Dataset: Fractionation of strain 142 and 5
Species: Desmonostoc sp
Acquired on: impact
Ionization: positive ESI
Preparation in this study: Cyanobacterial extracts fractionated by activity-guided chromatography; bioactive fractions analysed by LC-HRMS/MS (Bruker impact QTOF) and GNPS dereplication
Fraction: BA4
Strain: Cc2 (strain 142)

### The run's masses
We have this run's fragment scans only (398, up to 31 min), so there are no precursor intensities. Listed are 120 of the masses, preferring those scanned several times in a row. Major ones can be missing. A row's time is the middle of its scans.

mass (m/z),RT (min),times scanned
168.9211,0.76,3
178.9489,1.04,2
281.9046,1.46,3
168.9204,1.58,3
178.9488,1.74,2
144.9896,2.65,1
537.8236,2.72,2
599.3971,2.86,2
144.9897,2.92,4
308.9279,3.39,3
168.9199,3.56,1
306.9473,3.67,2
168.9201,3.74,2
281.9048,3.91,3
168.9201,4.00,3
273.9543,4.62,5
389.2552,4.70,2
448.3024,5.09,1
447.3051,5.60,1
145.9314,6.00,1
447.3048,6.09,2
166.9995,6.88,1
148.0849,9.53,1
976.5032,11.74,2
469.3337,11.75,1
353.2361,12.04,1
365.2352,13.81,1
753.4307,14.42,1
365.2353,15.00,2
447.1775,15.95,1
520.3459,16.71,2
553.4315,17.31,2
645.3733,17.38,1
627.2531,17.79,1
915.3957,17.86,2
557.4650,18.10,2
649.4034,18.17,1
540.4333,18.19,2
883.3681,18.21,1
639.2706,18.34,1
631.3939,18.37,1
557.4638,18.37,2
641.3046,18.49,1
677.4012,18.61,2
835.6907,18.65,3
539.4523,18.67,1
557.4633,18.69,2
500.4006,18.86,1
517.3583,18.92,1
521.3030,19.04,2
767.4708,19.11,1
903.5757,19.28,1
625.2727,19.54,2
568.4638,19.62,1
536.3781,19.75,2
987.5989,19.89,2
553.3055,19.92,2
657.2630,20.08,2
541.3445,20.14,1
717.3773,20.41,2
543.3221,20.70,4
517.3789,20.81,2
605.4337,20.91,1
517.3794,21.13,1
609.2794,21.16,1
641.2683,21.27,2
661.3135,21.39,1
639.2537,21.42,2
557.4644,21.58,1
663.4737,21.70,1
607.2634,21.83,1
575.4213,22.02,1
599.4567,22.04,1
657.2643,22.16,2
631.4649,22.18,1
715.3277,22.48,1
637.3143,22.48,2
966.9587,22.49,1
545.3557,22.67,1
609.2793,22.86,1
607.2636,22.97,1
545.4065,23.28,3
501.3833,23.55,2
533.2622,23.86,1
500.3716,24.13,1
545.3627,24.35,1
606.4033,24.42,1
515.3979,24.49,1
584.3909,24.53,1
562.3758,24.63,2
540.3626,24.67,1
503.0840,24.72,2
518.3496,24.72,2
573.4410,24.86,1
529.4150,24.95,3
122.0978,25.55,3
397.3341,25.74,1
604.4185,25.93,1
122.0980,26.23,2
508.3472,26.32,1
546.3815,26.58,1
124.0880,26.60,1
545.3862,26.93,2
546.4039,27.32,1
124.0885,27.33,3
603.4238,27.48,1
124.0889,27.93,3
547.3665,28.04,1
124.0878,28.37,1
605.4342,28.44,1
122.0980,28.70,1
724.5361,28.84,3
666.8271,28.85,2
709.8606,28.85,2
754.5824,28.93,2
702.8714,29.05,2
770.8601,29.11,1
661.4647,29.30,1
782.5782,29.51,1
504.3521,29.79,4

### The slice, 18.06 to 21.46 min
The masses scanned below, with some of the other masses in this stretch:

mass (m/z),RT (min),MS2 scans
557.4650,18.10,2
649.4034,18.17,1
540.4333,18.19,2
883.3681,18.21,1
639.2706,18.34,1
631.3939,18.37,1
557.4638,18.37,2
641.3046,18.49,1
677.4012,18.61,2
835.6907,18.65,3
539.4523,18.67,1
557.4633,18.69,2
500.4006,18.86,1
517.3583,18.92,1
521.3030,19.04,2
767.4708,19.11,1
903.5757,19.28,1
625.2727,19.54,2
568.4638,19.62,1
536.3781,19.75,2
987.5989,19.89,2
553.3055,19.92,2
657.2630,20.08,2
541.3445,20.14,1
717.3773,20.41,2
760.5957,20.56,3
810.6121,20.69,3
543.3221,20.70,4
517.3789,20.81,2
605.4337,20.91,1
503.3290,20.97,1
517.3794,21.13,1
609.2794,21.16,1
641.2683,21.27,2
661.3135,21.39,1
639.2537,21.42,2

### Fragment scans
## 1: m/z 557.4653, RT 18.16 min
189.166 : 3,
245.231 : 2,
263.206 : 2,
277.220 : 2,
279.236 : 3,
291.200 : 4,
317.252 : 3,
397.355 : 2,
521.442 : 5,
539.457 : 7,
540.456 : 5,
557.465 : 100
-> Tentative composition C36H61O4+. This scan alone may not settle the call.

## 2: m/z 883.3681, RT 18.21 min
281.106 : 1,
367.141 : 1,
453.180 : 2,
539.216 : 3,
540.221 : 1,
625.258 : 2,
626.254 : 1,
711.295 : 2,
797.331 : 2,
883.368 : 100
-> Tentative composition C40H60NaO20+.

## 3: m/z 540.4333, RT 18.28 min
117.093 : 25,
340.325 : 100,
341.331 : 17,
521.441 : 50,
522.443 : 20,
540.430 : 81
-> Tentative composition C31H58NO6+. This scan alone may not settle the call.
Candidates for C31H57NO6 [M+H]+, with the chance of each:
  CCCCCCCCCCCCCCCC(=O)OCCN1C(C)(C)CC(OC(=O)CCC(=O)O)CC1(C)C (in silico), p=14%
  something else, p=86%

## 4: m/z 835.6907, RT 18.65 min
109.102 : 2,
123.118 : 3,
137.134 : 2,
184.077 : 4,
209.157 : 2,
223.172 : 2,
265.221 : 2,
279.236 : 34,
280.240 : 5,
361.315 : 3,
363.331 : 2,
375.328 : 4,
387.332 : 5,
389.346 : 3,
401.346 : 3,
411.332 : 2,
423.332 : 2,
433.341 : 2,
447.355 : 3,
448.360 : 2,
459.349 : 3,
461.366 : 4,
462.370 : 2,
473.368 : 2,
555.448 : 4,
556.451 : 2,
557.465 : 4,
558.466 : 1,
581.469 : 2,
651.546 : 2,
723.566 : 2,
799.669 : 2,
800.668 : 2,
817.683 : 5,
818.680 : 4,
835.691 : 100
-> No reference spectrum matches. No confident formula. Losses from the precursor: H2O to 817.683. Fragments with one fitting formula: 123.118 C9H15+.

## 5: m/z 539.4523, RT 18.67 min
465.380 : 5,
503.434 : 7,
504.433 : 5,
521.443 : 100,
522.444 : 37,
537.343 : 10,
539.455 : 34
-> Tentative composition C36H59O3+. Another ion of the same compound would help confirm this.

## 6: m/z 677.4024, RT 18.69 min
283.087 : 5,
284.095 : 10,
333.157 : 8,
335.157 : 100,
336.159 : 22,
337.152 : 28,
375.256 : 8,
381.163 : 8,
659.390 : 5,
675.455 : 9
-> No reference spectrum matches. Candidate ion formulas, none certain: C31H57N4O12+ 0.34; C36H57N2O10+ 0.18.

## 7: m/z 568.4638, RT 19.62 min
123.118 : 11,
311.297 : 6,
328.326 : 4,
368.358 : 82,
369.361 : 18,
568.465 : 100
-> Assigned ions: 368.358 C23H46NO2+, 123.118 C9H15+. C33H62NO6+; most likely C33H61NO6 as [M+H]+. No structure assigned.
Candidates for C33H61NO6 [M+H]+, with the chance of each:
  CCCCCCCCCCCCCCCCCC(=O)OCCN1C(C)(C)CC(OC(=O)CCC(=O)O)CC1(C)C (in silico), p=22%
  something else, p=78%

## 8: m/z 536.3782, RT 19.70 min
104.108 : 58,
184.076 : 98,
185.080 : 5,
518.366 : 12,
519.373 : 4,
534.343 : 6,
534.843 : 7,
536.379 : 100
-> Assigned product ions: 518.366 C27H53NO6P+, 104.108 C5H14NO+. A weak lead: LPC 19:1, C27H54NO7P, [M+H]+.

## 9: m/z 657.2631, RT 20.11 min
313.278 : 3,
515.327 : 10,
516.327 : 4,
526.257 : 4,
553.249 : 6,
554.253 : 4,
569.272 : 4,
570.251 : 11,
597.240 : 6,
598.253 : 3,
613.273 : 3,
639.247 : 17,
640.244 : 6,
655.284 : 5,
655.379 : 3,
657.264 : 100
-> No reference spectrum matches. No confident formula. Losses from the precursor: CO2 to 613.273, C2H4O2 to 597.240.

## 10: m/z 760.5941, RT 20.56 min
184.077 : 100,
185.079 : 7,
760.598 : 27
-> C42H83NO8P+; most likely C42H82NO8P as [M+H]+. No structure assigned. Class: Glycerophospholipids.

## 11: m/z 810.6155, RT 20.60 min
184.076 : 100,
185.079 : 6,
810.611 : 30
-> Tentative composition C46H85NO8P+.

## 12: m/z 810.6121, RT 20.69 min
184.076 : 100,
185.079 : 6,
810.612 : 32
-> Tentative composition C46H85NO8P+.

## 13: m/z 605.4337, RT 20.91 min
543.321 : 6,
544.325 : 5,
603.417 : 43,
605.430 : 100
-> Tentative composition C30H62NaO10+. Another ion of the same compound would help confirm this.

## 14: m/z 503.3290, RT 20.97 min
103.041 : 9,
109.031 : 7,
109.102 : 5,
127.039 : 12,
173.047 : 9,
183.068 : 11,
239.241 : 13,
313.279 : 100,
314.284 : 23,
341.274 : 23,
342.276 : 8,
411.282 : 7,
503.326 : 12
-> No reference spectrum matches. Candidate ion formulas, none certain: C32H43N2O3+ 0.12. Losses from the precursor: C6H10O5 to 341.274.

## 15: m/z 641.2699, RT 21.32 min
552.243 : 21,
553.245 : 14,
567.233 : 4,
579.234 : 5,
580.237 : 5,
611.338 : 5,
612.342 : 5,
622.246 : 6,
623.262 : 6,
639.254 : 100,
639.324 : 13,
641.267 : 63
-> Tentative composition C35H37N4O8+. This scan alone may not settle the call.

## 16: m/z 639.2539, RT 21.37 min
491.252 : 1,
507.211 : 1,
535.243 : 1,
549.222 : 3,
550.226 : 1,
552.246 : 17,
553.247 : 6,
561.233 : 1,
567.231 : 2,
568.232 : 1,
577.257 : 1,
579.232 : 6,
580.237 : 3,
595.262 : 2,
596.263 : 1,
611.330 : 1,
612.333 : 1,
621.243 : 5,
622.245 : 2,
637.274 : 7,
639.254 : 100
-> Tentative composition C35H35N4O8+. This spectrum alone may not be enough to confirm it.

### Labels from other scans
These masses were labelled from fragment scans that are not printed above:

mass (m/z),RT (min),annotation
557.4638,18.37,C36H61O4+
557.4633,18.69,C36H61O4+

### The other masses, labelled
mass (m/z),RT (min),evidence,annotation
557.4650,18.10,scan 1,tentatively C36H61O4+
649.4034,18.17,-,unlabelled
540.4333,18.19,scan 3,tentatively C31H58NO6+
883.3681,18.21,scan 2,tentatively C40H60NaO20+
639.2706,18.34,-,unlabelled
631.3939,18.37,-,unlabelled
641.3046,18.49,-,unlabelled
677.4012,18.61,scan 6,unlabelled
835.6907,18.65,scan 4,unlabelled
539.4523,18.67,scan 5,tentatively C36H59O3+
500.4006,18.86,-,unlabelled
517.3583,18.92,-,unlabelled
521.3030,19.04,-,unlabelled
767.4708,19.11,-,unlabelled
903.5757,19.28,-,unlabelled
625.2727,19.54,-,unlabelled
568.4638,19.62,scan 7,probably C33H61NO6 [M+H]+
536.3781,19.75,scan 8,"tentatively LPC 19:1, C27H54NO7P [M+H]+"
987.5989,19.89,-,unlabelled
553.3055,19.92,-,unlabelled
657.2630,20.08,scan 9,unlabelled
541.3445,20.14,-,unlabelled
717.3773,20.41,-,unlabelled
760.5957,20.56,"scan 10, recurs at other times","probably C42H82NO8P [M+H]+ (perhaps background, or a peak's tail)"
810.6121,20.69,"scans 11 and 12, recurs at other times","tentatively C46H85NO8P+ (perhaps background, or a peak's tail)"
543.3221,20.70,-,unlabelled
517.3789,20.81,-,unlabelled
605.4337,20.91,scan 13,tentatively C30H62NaO10+
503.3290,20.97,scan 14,unlabelled
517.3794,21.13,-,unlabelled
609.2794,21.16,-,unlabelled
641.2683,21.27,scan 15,tentatively C35H37N4O8+
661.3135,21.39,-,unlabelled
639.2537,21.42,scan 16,tentatively C35H35N4O8+